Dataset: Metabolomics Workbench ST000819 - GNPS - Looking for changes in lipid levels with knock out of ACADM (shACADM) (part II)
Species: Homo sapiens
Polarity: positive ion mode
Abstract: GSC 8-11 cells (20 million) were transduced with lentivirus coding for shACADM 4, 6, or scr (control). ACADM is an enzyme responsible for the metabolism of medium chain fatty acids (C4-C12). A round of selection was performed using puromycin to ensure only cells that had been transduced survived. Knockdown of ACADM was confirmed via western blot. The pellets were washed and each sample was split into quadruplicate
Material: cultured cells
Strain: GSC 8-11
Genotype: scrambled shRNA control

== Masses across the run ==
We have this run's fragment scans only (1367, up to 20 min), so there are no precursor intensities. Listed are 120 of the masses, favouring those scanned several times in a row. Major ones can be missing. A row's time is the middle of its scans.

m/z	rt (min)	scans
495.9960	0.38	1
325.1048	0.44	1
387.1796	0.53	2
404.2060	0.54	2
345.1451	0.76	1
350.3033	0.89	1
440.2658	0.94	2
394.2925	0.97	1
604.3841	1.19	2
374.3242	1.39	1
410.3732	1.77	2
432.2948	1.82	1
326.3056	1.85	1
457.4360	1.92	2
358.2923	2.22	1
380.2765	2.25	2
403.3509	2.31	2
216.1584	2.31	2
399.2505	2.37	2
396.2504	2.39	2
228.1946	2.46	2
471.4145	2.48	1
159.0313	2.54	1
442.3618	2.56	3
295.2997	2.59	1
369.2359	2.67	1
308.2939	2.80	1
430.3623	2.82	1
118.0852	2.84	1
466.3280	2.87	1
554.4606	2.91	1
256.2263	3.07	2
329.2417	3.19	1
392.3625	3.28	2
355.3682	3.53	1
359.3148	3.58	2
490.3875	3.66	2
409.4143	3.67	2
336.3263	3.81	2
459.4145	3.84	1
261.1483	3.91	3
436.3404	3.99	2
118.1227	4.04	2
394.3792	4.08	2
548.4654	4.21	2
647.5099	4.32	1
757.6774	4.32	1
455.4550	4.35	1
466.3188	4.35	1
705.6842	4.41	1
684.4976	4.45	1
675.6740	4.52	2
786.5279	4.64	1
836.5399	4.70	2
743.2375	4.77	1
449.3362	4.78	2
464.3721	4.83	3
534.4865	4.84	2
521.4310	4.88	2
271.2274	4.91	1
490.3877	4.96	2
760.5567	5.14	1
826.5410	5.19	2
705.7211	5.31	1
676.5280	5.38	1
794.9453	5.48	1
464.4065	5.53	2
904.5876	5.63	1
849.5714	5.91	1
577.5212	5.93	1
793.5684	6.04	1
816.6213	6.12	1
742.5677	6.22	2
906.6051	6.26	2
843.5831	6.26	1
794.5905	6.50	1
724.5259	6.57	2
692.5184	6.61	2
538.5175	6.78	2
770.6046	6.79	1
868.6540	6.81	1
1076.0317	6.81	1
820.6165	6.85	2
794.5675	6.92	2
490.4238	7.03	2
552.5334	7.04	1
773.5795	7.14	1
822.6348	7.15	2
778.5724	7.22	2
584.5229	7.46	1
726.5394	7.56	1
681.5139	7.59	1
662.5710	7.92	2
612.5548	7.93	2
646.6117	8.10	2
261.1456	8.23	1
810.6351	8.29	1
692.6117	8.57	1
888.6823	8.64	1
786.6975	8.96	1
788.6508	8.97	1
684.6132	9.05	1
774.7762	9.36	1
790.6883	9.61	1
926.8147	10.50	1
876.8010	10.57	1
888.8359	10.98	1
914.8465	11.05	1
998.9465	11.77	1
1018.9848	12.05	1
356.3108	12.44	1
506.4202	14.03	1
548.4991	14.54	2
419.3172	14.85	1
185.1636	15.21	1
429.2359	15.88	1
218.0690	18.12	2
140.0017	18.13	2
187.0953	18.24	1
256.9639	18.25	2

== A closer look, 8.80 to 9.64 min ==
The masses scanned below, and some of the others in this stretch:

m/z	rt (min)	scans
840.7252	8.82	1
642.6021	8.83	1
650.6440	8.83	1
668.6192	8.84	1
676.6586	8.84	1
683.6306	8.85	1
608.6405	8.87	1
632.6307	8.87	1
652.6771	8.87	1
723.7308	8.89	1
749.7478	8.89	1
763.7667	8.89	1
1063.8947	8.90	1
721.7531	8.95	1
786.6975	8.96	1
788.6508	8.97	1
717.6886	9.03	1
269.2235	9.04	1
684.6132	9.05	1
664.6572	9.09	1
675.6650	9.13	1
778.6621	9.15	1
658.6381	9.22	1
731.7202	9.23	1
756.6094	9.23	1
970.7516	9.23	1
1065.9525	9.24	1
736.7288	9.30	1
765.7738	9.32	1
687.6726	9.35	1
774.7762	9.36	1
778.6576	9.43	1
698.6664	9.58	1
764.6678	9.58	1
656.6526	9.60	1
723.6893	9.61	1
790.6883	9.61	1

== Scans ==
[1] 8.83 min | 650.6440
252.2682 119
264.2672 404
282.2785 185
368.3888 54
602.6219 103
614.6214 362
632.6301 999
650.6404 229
Lipid: Cer 18:1;O2/24:0 (C42H83NO3, [M+H]+).
Peak formulas, by exact mass:
650.6404 C42H84NO3+ (precursor)
632.6301 C42H82NO2+ (loss of H2O)
614.6214 C42H80NO+ (loss of 2 H2O)
602.6219 C41H80NO+ (loss of CH4O2)
368.3888 C24H50NO+
282.2785 C18H36NO+
264.2672 C18H34N+
252.2682 C17H34N+

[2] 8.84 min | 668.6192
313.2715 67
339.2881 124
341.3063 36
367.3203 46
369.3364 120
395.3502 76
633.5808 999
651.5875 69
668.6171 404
Ion C41H82NO5+, likely [M+NH4]+ of C41H78O5; structure open. Class: Glycerolipids.
Peak formulas, by exact mass:
668.6171 C41H82NO5+ (precursor)
633.5808 C41H77O4+ (loss of H2O + NH3)
395.3502 C25H47O3+
369.3364 C23H45O3+
367.3203 C23H43O3+
339.2881 C21H39O3+

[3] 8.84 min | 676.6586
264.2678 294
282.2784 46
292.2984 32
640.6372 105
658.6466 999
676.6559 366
The ion is C44H86NO3+. Class: Sphingolipids.
Peak formulas, by exact mass:
676.6559 C44H86NO3+ (precursor)
658.6466 C44H84NO2+ (loss of H2O)
640.6372 C44H82NO+ (loss of 2 H2O)
282.2784 C18H36NO+
264.2678 C18H34N+

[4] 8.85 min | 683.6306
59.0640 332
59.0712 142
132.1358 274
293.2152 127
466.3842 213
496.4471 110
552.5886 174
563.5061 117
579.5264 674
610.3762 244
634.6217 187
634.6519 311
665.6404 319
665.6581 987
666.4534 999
Tentative composition C41H83N2O5+. This ion alone may not settle the call.

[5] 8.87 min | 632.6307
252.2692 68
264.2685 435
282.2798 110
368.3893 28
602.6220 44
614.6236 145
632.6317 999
The ion is C42H82NO2+. Class: Sphingolipids.
Peak formulas, by exact mass:
632.6317 C42H82NO2+ (precursor)
614.6236 C42H80NO+ (loss of H2O)
602.6220 C41H80NO+ (loss of CH2O)
368.3893 C24H50NO+
282.2798 C18H36NO+
264.2685 C18H34N+
252.2692 C17H34N+

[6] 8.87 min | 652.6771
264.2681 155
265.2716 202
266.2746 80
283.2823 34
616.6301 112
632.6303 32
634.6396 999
Tentative formulas, best first: C46H86N+ 0.14.

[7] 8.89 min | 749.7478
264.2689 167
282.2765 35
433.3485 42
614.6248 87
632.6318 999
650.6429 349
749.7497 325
[M+NH4]+ of Cer 48:2;O2, C48H93NO3.
Peak formulas, by exact mass:
749.7497 C48H97N2O3+ (precursor)
650.6429 C42H84NO3+ (loss of C6H13N)
632.6318 C42H82NO2+
264.2689 C18H34N+

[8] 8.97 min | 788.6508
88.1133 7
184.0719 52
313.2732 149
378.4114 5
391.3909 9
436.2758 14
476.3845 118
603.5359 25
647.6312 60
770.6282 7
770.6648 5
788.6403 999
The ion is C45H91NO7P+. Class: Glycerophospholipids.
Peak formulas, by exact mass:
647.6312 C43H83O3+
476.3845 C26H55NO4P+
391.3909 C27H51O+
313.2732 C19H37O3+

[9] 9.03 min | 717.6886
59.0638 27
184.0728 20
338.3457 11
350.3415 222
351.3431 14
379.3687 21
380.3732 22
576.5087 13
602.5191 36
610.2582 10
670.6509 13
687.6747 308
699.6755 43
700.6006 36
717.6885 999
Tentative formulas, best first: C46H89N2O3+ 0.20.

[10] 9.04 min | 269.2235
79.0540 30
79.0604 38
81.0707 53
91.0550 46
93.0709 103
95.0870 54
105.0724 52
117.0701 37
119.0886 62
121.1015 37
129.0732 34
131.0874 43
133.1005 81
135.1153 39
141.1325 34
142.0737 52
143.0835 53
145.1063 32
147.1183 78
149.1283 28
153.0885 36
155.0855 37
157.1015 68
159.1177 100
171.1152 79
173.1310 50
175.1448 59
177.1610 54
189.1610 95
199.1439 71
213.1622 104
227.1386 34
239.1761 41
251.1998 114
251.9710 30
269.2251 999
Losses from the precursor: C4H8 to 213.1622. Fragments with one fitting formula: 149.1283 C6H17N2O2+, 133.1005 C10H13+, 121.1015 C9H13+, 81.0707 C6H9+, 79.0540 C6H7+.

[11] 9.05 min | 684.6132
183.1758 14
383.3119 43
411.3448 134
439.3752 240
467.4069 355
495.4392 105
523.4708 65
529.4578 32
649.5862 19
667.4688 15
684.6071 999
Lipid: TG 38:0 (C41H78O6, [M+NH4]+).
Peak formulas, by exact mass:
684.6071 C41H82NO6+ (precursor)
523.4708 C33H63O4+
495.4392 C31H59O4+
467.4069 C29H55O4+
439.3752 C27H51O4+
411.3448 C25H47O4+

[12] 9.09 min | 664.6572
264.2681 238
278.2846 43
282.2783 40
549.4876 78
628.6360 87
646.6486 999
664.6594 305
Ion C43H86NO3+, likely [M+H]+ of C43H85NO3; structure open. Class: Sphingolipids.
Peak formulas, by exact mass:
664.6594 C43H86NO3+ (precursor)
646.6486 C43H84NO2+ (loss of H2O)
628.6360 C43H82NO+ (loss of 2 H2O)
278.2846 C19H36N+
264.2681 C18H34N+

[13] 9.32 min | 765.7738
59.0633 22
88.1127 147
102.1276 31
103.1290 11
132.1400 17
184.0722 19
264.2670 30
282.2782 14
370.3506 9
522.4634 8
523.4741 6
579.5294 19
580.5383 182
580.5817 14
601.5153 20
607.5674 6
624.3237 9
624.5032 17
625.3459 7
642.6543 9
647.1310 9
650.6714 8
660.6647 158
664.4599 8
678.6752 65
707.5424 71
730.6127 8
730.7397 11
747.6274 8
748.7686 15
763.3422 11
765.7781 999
Fragments with one fitting formula: 102.1276 C6H16N+, 88.1127 C5H14N+.

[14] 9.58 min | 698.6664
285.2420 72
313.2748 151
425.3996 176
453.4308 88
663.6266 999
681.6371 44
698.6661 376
Tentative composition C43H88NO5+.
Peak formulas, by exact mass:
698.6661 C43H88NO5+ (precursor)
681.6371 C43H85O5+ (loss of NH3)
663.6266 C43H83O4+ (loss of H2O + NH3)
453.4308 C29H57O3+
425.3996 C27H53O3+
313.2748 C19H37O3+
285.2420 C17H33O3+

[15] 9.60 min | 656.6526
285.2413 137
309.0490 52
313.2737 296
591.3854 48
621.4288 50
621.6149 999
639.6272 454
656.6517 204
Tentative composition C41H86NO4+.
Peak formulas, by exact mass:
656.6517 C41H86NO4+ (precursor)
639.6272 C41H83O4+ (loss of NH3)
621.6149 C41H81O3+ (loss of H2O + NH3)
313.2737 C19H37O3+
285.2413 C17H33O3+

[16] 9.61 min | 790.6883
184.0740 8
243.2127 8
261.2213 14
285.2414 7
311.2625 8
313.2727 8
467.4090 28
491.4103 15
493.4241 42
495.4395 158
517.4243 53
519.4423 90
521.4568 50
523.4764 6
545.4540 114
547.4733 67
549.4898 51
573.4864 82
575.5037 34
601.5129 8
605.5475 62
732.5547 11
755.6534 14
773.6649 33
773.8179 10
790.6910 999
[M+NH4]+ of TG 46:3, C49H88O6 (rule-based lipid annotation).
Peak formulas, by exact mass:
790.6910 C49H92NO6+ (precursor)
773.6649 C49H89O6+ (loss of NH3)
755.6534 C49H87O5+ (loss of H2O + NH3)
605.5475 C39H73O4+
575.5037 C37H67O4+
573.4864 C37H65O4+
549.4898 C35H65O4+
547.4733 C35H63O4+
545.4540 C35H61O4+
521.4568 C33H61O4+
519.4423 C33H59O4+
517.4243 C33H57O4+
495.4395 C31H59O4+
493.4241 C31H57O4+
491.4103 C31H55O4+
467.4090 C29H55O4+
313.2727 C19H37O3+
285.2414 C17H33O3+
261.2213 C18H29O+

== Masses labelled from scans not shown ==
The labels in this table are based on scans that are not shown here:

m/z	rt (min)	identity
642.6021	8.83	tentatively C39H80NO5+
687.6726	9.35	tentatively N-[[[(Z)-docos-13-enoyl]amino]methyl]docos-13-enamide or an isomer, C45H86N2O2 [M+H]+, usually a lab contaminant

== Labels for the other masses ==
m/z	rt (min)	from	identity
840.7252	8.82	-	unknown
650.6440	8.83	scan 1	Cer 18:1;O2/24:0, C42H83NO3 [M+H]+
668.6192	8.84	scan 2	probably C41H78O5 [M+NH4]+
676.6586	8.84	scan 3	C44H86NO3+
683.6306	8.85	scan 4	tentatively C41H83N2O5+
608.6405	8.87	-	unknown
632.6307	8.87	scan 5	C42H82NO2+
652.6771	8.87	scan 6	unknown
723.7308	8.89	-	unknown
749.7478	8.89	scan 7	Cer 48:2;O2, C48H93NO3 [M+NH4]+
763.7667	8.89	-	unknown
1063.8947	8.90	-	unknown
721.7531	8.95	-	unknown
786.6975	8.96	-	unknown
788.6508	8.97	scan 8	C45H91NO7P+
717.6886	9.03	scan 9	unknown
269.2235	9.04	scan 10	unknown
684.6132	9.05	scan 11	TG 38:0, C41H78O6 [M+NH4]+
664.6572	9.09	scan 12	probably C43H85NO3 [M+H]+
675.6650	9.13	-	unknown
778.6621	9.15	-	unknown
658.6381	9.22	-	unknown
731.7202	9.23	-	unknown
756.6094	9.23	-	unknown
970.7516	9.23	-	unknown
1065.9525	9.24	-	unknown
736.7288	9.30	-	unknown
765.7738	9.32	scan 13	unknown
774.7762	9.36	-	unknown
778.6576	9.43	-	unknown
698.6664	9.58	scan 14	tentatively C43H88NO5+
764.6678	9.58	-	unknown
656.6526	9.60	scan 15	tentatively C41H86NO4+
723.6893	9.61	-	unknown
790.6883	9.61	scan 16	TG 46:3, C49H88O6 [M+NH4]+